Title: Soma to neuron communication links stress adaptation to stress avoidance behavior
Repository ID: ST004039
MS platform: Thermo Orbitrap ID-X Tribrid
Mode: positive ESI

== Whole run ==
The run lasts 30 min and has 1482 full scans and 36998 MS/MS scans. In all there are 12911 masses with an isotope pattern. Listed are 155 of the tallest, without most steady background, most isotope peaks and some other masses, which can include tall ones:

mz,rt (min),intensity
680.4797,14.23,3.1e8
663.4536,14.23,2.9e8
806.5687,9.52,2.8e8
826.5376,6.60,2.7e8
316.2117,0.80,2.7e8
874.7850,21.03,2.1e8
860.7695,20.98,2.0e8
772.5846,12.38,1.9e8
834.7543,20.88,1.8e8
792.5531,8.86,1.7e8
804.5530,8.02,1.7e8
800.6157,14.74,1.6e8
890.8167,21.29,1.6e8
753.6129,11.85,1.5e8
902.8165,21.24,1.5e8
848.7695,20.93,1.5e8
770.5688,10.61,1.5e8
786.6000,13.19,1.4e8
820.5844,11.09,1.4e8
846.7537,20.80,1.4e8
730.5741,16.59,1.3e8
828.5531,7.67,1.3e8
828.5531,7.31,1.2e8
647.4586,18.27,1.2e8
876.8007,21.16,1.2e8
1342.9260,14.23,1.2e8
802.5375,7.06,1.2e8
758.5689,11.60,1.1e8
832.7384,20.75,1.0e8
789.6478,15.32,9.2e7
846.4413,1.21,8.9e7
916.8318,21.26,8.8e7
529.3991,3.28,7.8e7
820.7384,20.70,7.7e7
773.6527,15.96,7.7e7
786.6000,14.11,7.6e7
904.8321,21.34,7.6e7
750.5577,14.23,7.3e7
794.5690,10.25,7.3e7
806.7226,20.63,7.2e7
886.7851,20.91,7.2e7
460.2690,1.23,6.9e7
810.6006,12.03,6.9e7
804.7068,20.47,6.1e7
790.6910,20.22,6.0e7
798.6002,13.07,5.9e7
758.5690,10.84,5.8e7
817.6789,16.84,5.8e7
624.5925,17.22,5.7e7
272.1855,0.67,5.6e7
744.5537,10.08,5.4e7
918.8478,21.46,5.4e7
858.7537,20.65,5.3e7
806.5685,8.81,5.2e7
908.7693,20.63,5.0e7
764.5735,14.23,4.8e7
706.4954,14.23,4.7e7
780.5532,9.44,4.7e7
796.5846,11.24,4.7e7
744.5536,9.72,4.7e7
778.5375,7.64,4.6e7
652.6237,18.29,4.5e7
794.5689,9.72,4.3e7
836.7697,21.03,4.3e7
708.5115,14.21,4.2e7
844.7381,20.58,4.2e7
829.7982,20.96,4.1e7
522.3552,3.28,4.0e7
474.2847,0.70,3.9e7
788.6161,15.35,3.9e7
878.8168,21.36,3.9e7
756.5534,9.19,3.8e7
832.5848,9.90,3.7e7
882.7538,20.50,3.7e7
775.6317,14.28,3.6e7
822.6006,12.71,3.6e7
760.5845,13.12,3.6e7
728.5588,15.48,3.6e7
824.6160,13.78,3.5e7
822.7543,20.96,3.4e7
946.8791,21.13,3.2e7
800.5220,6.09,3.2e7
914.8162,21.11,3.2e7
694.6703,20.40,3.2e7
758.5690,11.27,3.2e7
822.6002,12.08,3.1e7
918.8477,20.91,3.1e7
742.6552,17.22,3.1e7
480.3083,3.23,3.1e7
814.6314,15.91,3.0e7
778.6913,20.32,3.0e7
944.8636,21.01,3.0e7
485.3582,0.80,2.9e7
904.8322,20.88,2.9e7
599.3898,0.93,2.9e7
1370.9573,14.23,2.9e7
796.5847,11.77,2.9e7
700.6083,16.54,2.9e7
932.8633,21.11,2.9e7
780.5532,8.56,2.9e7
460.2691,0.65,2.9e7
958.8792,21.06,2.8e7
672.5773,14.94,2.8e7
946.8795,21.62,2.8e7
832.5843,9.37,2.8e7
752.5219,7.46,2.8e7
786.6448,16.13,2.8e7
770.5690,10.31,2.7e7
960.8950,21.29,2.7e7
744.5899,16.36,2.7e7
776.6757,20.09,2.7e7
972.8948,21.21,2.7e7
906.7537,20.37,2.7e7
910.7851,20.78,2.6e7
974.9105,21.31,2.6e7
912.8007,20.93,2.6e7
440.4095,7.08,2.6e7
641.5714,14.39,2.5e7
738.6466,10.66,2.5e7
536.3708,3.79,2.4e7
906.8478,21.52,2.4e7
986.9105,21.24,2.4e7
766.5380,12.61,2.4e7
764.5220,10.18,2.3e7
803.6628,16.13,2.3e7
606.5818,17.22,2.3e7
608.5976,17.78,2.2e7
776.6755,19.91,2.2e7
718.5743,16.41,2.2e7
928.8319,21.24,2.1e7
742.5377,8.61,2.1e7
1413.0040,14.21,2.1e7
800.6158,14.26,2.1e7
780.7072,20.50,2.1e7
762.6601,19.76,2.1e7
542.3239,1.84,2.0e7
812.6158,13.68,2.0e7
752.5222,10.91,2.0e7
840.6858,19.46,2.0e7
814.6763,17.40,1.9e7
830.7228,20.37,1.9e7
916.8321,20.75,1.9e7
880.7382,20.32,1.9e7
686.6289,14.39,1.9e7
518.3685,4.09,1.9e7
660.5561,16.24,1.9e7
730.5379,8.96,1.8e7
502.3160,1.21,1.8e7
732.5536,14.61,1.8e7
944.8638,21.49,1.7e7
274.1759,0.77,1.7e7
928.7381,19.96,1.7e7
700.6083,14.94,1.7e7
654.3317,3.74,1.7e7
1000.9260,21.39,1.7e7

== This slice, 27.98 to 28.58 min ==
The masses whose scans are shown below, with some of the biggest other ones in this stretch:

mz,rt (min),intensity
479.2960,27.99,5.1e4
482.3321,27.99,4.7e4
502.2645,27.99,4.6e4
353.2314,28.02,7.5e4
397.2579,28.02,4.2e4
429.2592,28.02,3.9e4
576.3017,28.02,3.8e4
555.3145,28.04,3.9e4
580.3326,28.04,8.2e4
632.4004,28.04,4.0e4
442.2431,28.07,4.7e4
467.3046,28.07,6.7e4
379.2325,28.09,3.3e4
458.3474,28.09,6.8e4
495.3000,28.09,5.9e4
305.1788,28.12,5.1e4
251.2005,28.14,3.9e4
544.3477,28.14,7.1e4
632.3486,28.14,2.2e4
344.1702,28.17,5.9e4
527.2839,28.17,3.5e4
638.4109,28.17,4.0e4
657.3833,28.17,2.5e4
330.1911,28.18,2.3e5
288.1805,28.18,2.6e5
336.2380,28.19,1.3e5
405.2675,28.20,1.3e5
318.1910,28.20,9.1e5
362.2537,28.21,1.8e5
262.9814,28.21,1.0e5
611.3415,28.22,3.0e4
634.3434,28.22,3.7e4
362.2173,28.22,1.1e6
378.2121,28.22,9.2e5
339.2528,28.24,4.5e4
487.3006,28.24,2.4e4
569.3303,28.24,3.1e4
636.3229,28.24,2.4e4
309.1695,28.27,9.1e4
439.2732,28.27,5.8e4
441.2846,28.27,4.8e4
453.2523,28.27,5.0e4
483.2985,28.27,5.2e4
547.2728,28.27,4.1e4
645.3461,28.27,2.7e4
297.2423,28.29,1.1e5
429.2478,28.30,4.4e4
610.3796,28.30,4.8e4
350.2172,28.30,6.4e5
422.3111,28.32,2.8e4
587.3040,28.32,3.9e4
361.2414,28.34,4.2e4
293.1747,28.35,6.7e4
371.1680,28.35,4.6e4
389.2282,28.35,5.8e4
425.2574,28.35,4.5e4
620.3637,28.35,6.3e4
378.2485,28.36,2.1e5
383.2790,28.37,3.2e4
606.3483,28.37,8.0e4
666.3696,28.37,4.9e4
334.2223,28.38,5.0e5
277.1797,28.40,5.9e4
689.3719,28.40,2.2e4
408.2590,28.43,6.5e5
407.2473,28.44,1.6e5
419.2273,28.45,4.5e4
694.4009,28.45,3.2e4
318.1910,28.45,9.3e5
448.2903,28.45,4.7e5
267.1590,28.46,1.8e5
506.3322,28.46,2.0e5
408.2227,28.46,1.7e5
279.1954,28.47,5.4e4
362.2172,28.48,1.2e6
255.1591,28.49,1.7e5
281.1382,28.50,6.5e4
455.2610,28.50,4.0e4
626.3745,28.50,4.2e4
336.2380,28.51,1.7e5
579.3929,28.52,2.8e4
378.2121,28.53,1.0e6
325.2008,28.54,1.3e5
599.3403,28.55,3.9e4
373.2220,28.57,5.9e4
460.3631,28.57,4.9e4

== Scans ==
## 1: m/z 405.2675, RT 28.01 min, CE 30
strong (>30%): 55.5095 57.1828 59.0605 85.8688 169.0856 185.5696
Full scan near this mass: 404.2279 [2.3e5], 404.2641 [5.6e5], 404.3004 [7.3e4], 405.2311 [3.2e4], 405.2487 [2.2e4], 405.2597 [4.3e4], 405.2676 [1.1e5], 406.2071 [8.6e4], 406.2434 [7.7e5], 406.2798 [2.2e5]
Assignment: Tentative composition C20H38NO7+. The selected precursor is its M+1 isotope peak. The spectrum may be mixed.

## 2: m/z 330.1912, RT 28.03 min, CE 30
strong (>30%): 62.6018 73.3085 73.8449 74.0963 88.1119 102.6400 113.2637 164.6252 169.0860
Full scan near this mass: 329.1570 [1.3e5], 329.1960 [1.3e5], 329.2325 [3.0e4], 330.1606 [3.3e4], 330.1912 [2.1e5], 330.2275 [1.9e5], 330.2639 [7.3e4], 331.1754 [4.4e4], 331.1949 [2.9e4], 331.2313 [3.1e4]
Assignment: Ion formula C16H28NO6+; adduct and structure open. Much of the strong signal is not assigned to this ion. The spectrum may be mixed.

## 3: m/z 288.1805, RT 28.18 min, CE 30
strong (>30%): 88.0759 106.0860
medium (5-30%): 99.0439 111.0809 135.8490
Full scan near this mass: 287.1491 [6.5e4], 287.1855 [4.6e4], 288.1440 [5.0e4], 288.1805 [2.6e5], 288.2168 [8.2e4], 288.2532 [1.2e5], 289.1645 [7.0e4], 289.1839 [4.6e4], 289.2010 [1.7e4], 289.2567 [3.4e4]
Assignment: Ion formula C14H26NO5+; adduct and structure open. Estimated probability 0.91.
Peak formulas, by exact mass:
  m/z 88.0759 C4H10NO+
  m/z 99.0439 C5H7O2+
  m/z 106.0860 C4H12NO2+
  m/z 111.0809 C7H11O+

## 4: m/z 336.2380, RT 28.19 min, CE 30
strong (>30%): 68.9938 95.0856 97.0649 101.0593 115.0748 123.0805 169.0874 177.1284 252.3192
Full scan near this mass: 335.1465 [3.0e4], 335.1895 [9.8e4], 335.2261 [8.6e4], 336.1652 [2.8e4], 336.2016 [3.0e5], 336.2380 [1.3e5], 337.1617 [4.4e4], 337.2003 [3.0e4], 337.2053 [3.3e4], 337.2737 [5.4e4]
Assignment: Ion formula C16H34NO6+; adduct and structure open. Estimated probability 0.98.
Peak formulas, by exact mass:
  m/z 95.0856 C7H11+
  m/z 97.0649 C6H9O+
  m/z 101.0593 C5H9O2+
  m/z 115.0748 C6H11O2+
  m/z 123.0805 C8H11O+

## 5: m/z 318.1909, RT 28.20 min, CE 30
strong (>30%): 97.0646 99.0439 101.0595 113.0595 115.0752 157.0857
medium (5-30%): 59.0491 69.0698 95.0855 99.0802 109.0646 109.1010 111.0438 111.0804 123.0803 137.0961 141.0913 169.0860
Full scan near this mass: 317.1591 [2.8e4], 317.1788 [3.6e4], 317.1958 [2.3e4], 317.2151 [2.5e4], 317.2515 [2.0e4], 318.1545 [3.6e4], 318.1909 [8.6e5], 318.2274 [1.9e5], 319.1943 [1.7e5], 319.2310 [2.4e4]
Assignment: Likely formula C15H24O6 ([M+NH4]+, ion C15H28NO6+). Estimated probability 0.90.
Peak formulas, by exact mass:
  m/z 59.0491 C3H7O+
  m/z 69.0698 C5H9+
  m/z 95.0855 C7H11+
  m/z 97.0646 C6H9O+
  m/z 99.0439 C5H7O2+
  m/z 99.0802 C6H11O+
  m/z 101.0595 C5H9O2+
  m/z 109.0646 C7H9O+
  m/z 109.1010 C8H13+
  m/z 111.0438 C6H7O2+
  m/z 111.0804 C7H11O+
  m/z 113.0595 C6H9O2+
  m/z 115.0752 C6H11O2+
  m/z 123.0803 C8H11O+
  m/z 137.0961 C9H13O+
  m/z 141.0913 C8H13O2+
  m/z 157.0857 C8H13O3+
  m/z 169.0860 C9H13O3+

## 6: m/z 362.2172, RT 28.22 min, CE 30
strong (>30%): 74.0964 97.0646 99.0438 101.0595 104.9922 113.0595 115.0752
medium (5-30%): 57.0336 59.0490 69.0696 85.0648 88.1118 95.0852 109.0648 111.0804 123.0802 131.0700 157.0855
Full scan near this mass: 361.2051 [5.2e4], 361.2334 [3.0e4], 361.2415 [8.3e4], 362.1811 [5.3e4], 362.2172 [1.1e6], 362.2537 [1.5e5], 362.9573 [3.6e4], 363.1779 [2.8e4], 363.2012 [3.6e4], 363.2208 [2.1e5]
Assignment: Ion formula C17H32NO7+; adduct and structure open. Estimated probability 0.98.
Peak formulas, by exact mass:
  m/z 57.0336 C3H5O+
  m/z 59.0490 C3H7O+
  m/z 69.0696 C5H9+
  m/z 85.0648 C5H9O+
  m/z 95.0852 C7H11+
  m/z 97.0646 C6H9O+
  m/z 99.0438 C5H7O2+
  m/z 101.0595 C5H9O2+
  m/z 109.0648 C7H9O+
  m/z 111.0804 C7H11O+
  m/z 113.0595 C6H9O2+
  m/z 115.0752 C6H11O2+
  m/z 123.0802 C8H11O+
  m/z 131.0700 C6H11O3+
  m/z 157.0855 C8H13O3+

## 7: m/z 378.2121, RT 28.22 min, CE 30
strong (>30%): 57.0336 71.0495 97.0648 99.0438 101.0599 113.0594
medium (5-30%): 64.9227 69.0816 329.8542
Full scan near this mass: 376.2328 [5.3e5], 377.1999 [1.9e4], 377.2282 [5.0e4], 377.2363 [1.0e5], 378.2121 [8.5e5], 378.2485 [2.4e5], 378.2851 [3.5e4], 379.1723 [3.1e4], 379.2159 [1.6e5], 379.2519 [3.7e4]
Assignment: Ion formula C17H32NO8+; adduct and structure open. Estimated probability 0.98.
Peak formulas, by exact mass:
  m/z 57.0336 C3H5O+
  m/z 71.0495 C4H7O+
  m/z 97.0648 C6H9O+
  m/z 99.0438 C5H7O2+
  m/z 101.0599 C5H9O2+
  m/z 113.0594 C6H9O2+

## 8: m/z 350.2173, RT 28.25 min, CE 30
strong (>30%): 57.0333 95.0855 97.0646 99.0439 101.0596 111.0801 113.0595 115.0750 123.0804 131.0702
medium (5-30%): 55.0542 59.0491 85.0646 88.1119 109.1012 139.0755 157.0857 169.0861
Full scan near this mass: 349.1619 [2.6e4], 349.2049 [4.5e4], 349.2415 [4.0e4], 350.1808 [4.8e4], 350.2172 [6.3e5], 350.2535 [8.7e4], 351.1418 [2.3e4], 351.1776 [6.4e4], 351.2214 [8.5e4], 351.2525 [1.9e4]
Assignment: Ion formula C16H32NO7+; adduct and structure open. Estimated probability 1.00.
Peak formulas, by exact mass:
  m/z 55.0542 C4H7+
  m/z 57.0333 C3H5O+
  m/z 59.0491 C3H7O+
  m/z 85.0646 C5H9O+
  m/z 95.0855 C7H11+
  m/z 97.0646 C6H9O+
  m/z 99.0439 C5H7O2+
  m/z 101.0596 C5H9O2+
  m/z 109.1012 C8H13+
  m/z 111.0801 C7H11O+
  m/z 113.0595 C6H9O2+
  m/z 115.0750 C6H11O2+
  m/z 123.0804 C8H11O+
  m/z 131.0702 C6H11O3+
  m/z 139.0755 C8H11O2+
  m/z 157.0857 C8H13O3+
  m/z 169.0861 C9H13O3+

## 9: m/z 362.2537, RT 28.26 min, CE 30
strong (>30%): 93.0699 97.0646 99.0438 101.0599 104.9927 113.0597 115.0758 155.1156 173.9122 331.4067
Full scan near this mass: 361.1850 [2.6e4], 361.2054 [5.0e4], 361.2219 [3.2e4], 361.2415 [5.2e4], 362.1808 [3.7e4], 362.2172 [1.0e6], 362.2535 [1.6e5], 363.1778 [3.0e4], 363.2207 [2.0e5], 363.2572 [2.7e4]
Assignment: Ion formula C18H36NO6+; adduct and structure open. Estimated probability 0.92.
Peak formulas, by exact mass:
  m/z 93.0699 C7H9+
  m/z 97.0646 C6H9O+
  m/z 99.0438 C5H7O2+
  m/z 101.0599 C5H9O2+
  m/z 113.0597 C6H9O2+
  m/z 115.0758 C6H11O2+

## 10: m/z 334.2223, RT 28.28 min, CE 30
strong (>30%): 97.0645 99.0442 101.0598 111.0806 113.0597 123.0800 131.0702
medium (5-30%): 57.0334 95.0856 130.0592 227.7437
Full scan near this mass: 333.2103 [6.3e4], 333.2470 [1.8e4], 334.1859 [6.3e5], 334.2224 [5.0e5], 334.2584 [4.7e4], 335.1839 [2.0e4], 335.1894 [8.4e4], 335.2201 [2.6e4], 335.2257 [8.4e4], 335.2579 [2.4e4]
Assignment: Ion formula C16H32NO6+; adduct and structure open. Estimated probability 0.95.
Peak formulas, by exact mass:
  m/z 57.0334 C3H5O+
  m/z 95.0856 C7H11+
  m/z 97.0645 C6H9O+
  m/z 99.0442 C5H7O2+
  m/z 101.0598 C5H9O2+
  m/z 111.0806 C7H11O+
  m/z 113.0597 C6H9O2+
  m/z 123.0800 C8H11O+
  m/z 131.0702 C6H11O3+

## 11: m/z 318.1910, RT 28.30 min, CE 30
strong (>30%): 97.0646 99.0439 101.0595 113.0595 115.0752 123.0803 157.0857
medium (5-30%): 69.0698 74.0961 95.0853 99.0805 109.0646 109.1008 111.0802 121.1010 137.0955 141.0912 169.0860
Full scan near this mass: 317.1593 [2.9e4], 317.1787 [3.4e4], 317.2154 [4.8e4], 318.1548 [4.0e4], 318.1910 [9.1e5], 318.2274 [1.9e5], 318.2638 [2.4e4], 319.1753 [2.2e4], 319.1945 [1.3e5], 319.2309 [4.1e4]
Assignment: Ion formula C15H28NO6+; adduct and structure open. Estimated probability 0.94.
Peak formulas, by exact mass:
  m/z 69.0698 C5H9+
  m/z 95.0853 C7H11+
  m/z 97.0646 C6H9O+
  m/z 99.0439 C5H7O2+
  m/z 99.0805 C6H11O+
  m/z 101.0595 C5H9O2+
  m/z 109.0646 C7H9O+
  m/z 109.1008 C8H13+
  m/z 111.0802 C7H11O+
  m/z 113.0595 C6H9O2+
  m/z 115.0752 C6H11O2+
  m/z 121.1010 C9H13+
  m/z 123.0803 C8H11O+
  m/z 137.0955 C9H13O+
  m/z 141.0912 C8H13O2+
  m/z 157.0857 C8H13O3+
  m/z 169.0860 C9H13O3+

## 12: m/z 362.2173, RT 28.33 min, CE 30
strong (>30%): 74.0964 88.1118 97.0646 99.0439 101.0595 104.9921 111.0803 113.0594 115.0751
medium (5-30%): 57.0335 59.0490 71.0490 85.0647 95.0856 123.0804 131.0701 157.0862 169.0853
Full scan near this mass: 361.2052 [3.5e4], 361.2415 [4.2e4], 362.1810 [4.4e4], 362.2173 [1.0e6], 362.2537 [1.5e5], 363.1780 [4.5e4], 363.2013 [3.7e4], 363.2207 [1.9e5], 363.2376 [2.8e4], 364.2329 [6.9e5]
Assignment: Ion formula C17H32NO7+; adduct and structure open. Estimated probability 0.98.
Peak formulas, by exact mass:
  m/z 57.0335 C3H5O+
  m/z 59.0490 C3H7O+
  m/z 71.0490 C4H7O+
  m/z 85.0647 C5H9O+
  m/z 95.0856 C7H11+
  m/z 97.0646 C6H9O+
  m/z 99.0439 C5H7O2+
  m/z 101.0595 C5H9O2+
  m/z 111.0803 C7H11O+
  m/z 113.0594 C6H9O2+
  m/z 115.0751 C6H11O2+
  m/z 123.0804 C8H11O+
  m/z 131.0701 C6H11O3+
  m/z 157.0862 C8H13O3+
  m/z 169.0853 C9H13O3+

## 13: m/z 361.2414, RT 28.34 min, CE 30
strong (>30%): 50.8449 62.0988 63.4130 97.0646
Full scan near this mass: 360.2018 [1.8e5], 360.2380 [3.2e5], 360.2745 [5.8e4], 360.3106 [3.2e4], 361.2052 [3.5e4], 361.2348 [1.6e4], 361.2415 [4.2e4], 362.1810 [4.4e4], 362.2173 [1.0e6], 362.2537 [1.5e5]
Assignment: Tentative composition C18H34NO6+. The selected precursor is its M+1 isotope peak. The spectrum may be mixed.

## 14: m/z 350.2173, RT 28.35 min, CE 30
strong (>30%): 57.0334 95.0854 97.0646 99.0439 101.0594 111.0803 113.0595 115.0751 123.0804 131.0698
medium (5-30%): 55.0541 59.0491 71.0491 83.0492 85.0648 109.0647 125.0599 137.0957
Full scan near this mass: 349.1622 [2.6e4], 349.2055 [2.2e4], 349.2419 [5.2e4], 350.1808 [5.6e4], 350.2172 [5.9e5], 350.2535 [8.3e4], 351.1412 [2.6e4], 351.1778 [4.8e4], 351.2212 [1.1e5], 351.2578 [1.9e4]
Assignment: Ion formula C16H32NO7+; adduct and structure open. Estimated probability 1.00.
Peak formulas, by exact mass:
  m/z 55.0541 C4H7+
  m/z 57.0334 C3H5O+
  m/z 59.0491 C3H7O+
  m/z 71.0491 C4H7O+
  m/z 83.0492 C5H7O+
  m/z 85.0648 C5H9O+
  m/z 95.0854 C7H11+
  m/z 97.0646 C6H9O+
  m/z 99.0439 C5H7O2+
  m/z 101.0594 C5H9O2+
  m/z 109.0647 C7H9O+
  m/z 111.0803 C7H11O+
  m/z 113.0595 C6H9O2+
  m/z 115.0751 C6H11O2+
  m/z 123.0804 C8H11O+
  m/z 125.0599 C7H9O2+
  m/z 131.0698 C6H11O3+
  m/z 137.0957 C9H13O+

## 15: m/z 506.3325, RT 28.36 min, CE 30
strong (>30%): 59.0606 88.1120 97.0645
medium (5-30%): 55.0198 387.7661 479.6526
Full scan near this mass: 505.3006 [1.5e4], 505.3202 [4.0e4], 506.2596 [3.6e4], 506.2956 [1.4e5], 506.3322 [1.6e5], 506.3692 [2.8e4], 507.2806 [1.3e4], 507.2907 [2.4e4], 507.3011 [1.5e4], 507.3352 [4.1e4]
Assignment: By mass alone: 97.0645 C6H9O+, 88.1120 C5H14N+, 59.0606 C2H7N2+. The spectrum may be mixed.

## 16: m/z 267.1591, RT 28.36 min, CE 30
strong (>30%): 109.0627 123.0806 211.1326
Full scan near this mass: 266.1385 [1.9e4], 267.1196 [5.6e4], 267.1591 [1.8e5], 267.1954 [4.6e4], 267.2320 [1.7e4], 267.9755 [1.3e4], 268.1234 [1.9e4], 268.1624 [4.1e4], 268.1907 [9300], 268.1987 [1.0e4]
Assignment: Ion formula C15H23O4+; adduct and structure open. Estimated probability 0.95.
Peak formulas, by exact mass:
  m/z 123.0806 C8H11O+
  m/z 211.1326 C12H19O3+ (C3H4O lost)

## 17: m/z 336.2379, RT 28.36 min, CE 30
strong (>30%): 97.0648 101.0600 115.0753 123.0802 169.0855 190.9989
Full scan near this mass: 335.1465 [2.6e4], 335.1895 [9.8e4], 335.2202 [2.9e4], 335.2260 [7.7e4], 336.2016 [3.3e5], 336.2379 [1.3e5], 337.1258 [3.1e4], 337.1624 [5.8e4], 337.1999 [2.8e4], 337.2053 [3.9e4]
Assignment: Ion formula C16H34NO6+; adduct and structure open. Estimated probability 0.98.
Peak formulas, by exact mass:
  m/z 97.0648 C6H9O+
  m/z 101.0600 C5H9O2+
  m/z 115.0753 C6H11O2+
  m/z 123.0802 C8H11O+
  m/z 169.0855 C9H13O3+

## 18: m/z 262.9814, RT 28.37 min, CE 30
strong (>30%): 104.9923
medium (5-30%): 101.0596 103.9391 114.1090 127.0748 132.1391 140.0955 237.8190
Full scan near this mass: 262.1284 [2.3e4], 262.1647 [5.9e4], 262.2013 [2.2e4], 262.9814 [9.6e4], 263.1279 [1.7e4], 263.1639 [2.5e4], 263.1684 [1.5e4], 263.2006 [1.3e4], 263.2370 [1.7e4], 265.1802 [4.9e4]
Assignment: Not annotated. The spectrum may be mixed.

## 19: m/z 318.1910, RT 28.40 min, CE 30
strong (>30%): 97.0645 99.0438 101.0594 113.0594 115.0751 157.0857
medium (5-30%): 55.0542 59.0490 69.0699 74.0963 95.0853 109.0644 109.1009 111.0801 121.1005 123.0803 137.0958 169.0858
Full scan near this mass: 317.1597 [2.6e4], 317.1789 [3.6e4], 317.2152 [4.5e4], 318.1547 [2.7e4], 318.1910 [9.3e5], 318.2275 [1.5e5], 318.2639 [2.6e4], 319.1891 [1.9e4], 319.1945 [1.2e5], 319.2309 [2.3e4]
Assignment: Ion formula C15H28NO6+; adduct and structure open. Estimated probability 0.94.
Peak formulas, by exact mass:
  m/z 55.0542 C4H7+
  m/z 59.0490 C3H7O+
  m/z 69.0699 C5H9+
  m/z 95.0853 C7H11+
  m/z 97.0645 C6H9O+
  m/z 99.0438 C5H7O2+
  m/z 101.0594 C5H9O2+
  m/z 109.0644 C7H9O+
  m/z 109.1009 C8H13+
  m/z 111.0801 C7H11O+
  m/z 113.0594 C6H9O2+
  m/z 115.0751 C6H11O2+
  m/z 121.1005 C9H13+
  m/z 123.0803 C8H11O+
  m/z 137.0958 C9H13O+
  m/z 157.0857 C8H13O3+
  m/z 169.0858 C9H13O3+

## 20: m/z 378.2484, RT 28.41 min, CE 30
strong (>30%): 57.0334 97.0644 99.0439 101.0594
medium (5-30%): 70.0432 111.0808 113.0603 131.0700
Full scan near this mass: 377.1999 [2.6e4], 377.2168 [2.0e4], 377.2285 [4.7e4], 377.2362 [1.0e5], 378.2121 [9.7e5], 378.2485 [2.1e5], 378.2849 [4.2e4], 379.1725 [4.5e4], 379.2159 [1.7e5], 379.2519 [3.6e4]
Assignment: Ion formula C18H36NO7+; adduct and structure open. Estimated probability 0.96.
Peak formulas, by exact mass:
  m/z 57.0334 C3H5O+
  m/z 97.0644 C6H9O+
  m/z 99.0439 C5H7O2+
  m/z 101.0594 C5H9O2+
  m/z 111.0808 C7H11O+
  m/z 113.0603 C6H9O2+
  m/z 131.0700 C6H11O3+

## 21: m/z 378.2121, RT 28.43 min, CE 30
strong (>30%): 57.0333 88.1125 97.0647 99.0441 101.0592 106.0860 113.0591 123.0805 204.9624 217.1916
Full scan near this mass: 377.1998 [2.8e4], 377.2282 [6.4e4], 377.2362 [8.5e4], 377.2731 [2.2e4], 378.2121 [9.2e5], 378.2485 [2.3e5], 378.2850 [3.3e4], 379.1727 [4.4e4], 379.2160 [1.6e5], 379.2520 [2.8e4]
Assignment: Ion formula C17H32NO8+; adduct and structure open. Estimated probability 0.98.
Peak formulas, by exact mass:
  m/z 57.0333 C3H5O+
  m/z 97.0647 C6H9O+
  m/z 99.0441 C5H7O2+
  m/z 101.0592 C5H9O2+
  m/z 113.0591 C6H9O2+
  m/z 123.0805 C8H11O+

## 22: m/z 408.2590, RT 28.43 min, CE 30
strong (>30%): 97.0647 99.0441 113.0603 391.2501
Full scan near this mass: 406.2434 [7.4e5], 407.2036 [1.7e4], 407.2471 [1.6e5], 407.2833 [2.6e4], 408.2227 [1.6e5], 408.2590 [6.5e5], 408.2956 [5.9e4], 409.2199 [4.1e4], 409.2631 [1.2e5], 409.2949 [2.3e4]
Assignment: Tentative composition C19H38NO8+. Estimated probability 0.54.
Peak formulas, by exact mass:
  m/z 97.0647 C6H9O+
  m/z 99.0441 C5H7O2+
  m/z 113.0603 C6H9O2+

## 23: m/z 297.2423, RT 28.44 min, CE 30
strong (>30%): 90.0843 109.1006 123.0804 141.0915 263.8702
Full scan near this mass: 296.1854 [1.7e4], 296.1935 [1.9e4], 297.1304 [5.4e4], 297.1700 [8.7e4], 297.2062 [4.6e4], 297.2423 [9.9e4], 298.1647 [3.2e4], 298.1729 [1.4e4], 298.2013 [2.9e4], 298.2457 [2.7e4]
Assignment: Ion formula C18H33O3+; adduct and structure open. Estimated probability 0.93.
Possible structures for C18H32O3 [M+H]+ (probability):
  CC(OC(C)(C)COC(=O)C1CC1)C1CCCC(C)(C)C1: 9%
  CC(OC(C)(C)CC1(C(=O)O)CC1)C1CCCC(C)(C)C1: 4%
  not listed: 87%
Peak formulas, by exact mass:
  m/z 109.1006 C8H13+
  m/z 123.0804 C8H11O+
  m/z 141.0915 C8H13O2+

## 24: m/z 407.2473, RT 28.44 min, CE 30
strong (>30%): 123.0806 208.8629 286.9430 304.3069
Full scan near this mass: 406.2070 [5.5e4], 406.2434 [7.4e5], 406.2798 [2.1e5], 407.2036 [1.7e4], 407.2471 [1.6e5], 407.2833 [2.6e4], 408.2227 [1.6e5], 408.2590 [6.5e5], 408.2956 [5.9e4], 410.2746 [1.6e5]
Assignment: Tentative composition C19H36NO8+. The selected precursor is its M+1 isotope peak.

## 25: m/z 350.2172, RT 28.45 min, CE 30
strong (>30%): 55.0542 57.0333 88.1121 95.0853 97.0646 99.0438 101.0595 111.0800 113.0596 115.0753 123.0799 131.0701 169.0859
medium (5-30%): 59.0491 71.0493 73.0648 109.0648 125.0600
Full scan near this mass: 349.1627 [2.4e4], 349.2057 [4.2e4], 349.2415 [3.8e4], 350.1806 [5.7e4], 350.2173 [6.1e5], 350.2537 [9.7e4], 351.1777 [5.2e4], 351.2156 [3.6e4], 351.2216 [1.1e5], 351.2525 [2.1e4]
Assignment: Ion formula C16H32NO7+; adduct and structure open. Estimated probability 1.00.
Peak formulas, by exact mass:
  m/z 55.0542 C4H7+
  m/z 57.0333 C3H5O+
  m/z 59.0491 C3H7O+
  m/z 71.0493 C4H7O+
  m/z 73.0648 C4H9O+
  m/z 95.0853 C7H11+
  m/z 97.0646 C6H9O+
  m/z 99.0438 C5H7O2+
  m/z 101.0595 C5H9O2+
  m/z 109.0648 C7H9O+
  m/z 111.0800 C7H11O+
  m/z 113.0596 C6H9O2+
  m/z 115.0753 C6H11O2+
  m/z 123.0799 C8H11O+
  m/z 125.0600 C7H9O2+
  m/z 131.0701 C6H11O3+
  m/z 169.0859 C9H13O3+

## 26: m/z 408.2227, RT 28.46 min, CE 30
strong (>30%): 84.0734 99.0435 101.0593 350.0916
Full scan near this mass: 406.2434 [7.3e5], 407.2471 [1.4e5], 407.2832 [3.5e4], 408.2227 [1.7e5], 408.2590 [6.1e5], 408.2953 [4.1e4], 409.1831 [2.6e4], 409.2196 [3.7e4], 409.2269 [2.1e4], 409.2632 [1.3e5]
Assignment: Tentative composition C18H34NO9+. Estimated probability 0.51. The spectrum may be mixed.
Peak formulas, by exact mass:
  m/z 99.0435 C5H7O2+
  m/z 101.0593 C5H9O2+

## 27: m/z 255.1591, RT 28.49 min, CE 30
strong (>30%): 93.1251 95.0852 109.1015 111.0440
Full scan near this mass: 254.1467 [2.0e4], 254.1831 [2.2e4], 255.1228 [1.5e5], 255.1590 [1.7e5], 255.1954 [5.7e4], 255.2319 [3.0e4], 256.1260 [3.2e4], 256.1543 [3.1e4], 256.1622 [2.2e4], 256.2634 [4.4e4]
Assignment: Ion formula C14H23O4+; adduct and structure open. Estimated probability 0.93.
Possible structures (probability):
  3,10-dioxabicyclo[10.4.0]hexadecane-4,9-dione, O=C1CCCCC(=O)OCC2CCCCC2CO1 as [M+H]+: 8%
  COC1CC(OCC2C=CCCC2)C2COC1O2 as [M+H]+: 6%
  CCCCCC1CC(O)C(O)C=CC(O)CC(=O)O1 as [M+H-H2O]+ (in silico): 5%
  not listed: 81%
Peak formulas, by exact mass:
  m/z 95.0852 C7H11+
  m/z 109.1015 C8H13+
  m/z 111.0440 C6H7O2+

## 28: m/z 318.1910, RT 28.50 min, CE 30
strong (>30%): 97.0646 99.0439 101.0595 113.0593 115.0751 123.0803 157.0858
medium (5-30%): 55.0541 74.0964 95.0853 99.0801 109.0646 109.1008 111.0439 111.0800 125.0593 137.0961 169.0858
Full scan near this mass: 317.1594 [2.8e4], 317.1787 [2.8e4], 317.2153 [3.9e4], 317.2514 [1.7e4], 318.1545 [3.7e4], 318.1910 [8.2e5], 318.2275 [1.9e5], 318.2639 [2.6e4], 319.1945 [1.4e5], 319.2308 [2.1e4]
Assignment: Ion formula C15H28NO6+; adduct and structure open. Estimated probability 0.94.
Peak formulas, by exact mass:
  m/z 55.0541 C4H7+
  m/z 95.0853 C7H11+
  m/z 97.0646 C6H9O+
  m/z 99.0439 C5H7O2+
  m/z 99.0801 C6H11O+
  m/z 101.0595 C5H9O2+
  m/z 109.0646 C7H9O+
  m/z 109.1008 C8H13+
  m/z 111.0439 C6H7O2+
  m/z 111.0800 C7H11O+
  m/z 113.0593 C6H9O2+
  m/z 115.0751 C6H11O2+
  m/z 123.0803 C8H11O+
  m/z 125.0593 C7H9O2+
  m/z 137.0961 C9H13O+
  m/z 157.0858 C8H13O3+
  m/z 169.0858 C9H13O3+

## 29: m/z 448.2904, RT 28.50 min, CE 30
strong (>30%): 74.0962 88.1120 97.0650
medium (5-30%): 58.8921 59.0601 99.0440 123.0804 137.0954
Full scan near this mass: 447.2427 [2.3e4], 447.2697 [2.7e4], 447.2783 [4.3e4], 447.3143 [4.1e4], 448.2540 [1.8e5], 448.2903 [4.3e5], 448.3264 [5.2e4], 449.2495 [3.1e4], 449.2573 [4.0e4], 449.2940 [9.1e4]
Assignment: Tentative composition C22H42NO8+. Estimated probability 0.51.
Peak formulas, by exact mass:
  m/z 74.0962 C4H12N+
  m/z 88.1120 C5H14N+
  m/z 97.0650 C6H9O+
  m/z 99.0440 C5H7O2+
  m/z 123.0804 C8H11O+
  m/z 137.0954 C9H13O+

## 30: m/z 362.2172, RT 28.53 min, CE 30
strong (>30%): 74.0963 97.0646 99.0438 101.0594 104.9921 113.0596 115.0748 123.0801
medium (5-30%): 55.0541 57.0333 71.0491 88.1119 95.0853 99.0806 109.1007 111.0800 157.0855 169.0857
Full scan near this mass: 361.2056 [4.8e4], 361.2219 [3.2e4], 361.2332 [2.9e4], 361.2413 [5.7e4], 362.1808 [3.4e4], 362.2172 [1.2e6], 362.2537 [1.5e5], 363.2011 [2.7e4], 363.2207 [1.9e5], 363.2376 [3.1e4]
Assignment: Tentative composition C17H32NO7+. Estimated probability 0.57.
Peak formulas, by exact mass:
  m/z 55.0541 C4H7+
  m/z 57.0333 C3H5O+
  m/z 71.0491 C4H7O+
  m/z 74.0963 C4H12N+
  m/z 88.1119 C5H14N+
  m/z 95.0853 C7H11+
  m/z 97.0646 C6H9O+
  m/z 99.0438 C5H7O2+
  m/z 99.0806 C6H11O+
  m/z 101.0594 C5H9O2+
  m/z 109.1007 C8H13+
  m/z 111.0800 C7H11O+
  m/z 113.0596 C6H9O2+
  m/z 115.0748 C6H11O2+
  m/z 123.0801 C8H11O+
  m/z 157.0855 C8H13O3+
  m/z 169.0857 C9H13O3+

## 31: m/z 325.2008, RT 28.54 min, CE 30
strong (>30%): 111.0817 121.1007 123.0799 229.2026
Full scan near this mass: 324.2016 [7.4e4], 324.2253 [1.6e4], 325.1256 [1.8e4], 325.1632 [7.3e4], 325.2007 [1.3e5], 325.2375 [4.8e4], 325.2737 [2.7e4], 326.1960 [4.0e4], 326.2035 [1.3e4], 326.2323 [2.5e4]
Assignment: Ion formula C18H29O5+; adduct and structure open. Estimated probability 0.90.
Peak formulas, by exact mass:
  m/z 121.1007 C9H13+
  m/z 123.0799 C8H11O+

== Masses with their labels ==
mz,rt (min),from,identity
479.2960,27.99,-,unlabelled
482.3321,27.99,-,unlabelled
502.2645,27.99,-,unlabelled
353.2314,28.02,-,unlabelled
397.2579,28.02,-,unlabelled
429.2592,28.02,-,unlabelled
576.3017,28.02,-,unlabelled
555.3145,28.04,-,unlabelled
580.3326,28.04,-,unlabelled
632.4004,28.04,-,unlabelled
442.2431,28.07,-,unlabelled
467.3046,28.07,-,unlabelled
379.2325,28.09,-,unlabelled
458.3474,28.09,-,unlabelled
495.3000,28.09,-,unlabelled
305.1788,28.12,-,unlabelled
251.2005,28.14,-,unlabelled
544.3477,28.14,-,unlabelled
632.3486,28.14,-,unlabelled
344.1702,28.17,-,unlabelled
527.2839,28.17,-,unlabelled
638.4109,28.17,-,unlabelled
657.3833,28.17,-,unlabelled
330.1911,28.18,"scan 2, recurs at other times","probably C16H28NO6+ (the spectrum may be mixed) (perhaps background, or a peak's tail)"
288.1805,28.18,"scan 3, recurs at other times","C14H26NO5+ (perhaps background, or a peak's tail)"
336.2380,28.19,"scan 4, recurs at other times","C16H34NO6+ (perhaps background, or a peak's tail)"
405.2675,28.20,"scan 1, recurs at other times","perhaps an isotope peak of C20H38NO7+ (perhaps background, or a peak's tail)"
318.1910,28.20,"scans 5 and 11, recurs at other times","probably C15H24O6 [M+NH4]+ (perhaps background, or a peak's tail)"
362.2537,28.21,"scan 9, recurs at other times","C18H36NO6+ (perhaps background, or a peak's tail)"
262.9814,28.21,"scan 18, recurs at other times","unlabelled (perhaps background, or a peak's tail)"
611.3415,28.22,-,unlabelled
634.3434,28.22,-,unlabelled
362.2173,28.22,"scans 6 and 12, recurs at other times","C17H32NO7+ (perhaps background, or a peak's tail)"
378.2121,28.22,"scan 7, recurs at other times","C17H32NO8+ (perhaps background, or a peak's tail)"
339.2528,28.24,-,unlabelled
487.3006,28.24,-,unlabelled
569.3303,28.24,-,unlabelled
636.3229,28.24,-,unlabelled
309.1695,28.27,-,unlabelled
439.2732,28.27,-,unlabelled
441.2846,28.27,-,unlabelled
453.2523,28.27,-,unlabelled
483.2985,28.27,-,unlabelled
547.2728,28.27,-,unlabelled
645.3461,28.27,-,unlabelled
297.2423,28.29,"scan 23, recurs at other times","C18H33O3+ (perhaps background, or a peak's tail)"
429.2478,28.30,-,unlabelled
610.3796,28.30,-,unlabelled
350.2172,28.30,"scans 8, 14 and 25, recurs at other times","C16H32NO7+ (perhaps background, or a peak's tail)"
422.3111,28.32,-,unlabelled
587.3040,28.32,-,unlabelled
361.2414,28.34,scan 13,perhaps an isotope peak of C18H34NO6+
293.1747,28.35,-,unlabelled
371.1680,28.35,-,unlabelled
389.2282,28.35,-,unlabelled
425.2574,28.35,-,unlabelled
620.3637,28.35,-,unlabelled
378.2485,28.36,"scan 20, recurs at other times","C18H36NO7+ (perhaps background, or a peak's tail)"
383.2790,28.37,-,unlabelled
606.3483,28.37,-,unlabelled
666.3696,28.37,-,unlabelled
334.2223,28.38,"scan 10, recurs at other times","C16H32NO6+ (perhaps background, or a peak's tail)"
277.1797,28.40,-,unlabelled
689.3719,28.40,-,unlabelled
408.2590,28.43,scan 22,tentatively C19H38NO8+
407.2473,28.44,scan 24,perhaps an isotope peak of C19H36NO8+
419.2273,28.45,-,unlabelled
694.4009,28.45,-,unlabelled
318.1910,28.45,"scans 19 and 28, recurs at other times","C15H28NO6+ (perhaps background, or a peak's tail)"
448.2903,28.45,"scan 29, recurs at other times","tentatively C22H42NO8+ (perhaps background, or a peak's tail)"
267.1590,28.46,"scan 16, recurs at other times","C15H23O4+ (perhaps background, or a peak's tail)"
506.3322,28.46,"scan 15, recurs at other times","unlabelled (perhaps background, or a peak's tail)"
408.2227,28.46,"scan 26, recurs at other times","tentatively C18H34NO9+ (the spectrum may be mixed) (perhaps background, or a peak's tail)"
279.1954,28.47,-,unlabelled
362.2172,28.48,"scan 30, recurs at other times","tentatively C17H32NO7+ (perhaps background, or a peak's tail)"
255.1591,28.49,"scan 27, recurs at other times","C14H23O4+ (perhaps background, or a peak's tail)"
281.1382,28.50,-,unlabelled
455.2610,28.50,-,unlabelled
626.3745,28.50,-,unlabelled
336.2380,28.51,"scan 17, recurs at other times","C16H34NO6+ (perhaps background, or a peak's tail)"
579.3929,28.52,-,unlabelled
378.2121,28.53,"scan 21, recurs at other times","C17H32NO8+ (perhaps background, or a peak's tail)"
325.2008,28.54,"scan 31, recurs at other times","C18H29O5+ (perhaps background, or a peak's tail)"
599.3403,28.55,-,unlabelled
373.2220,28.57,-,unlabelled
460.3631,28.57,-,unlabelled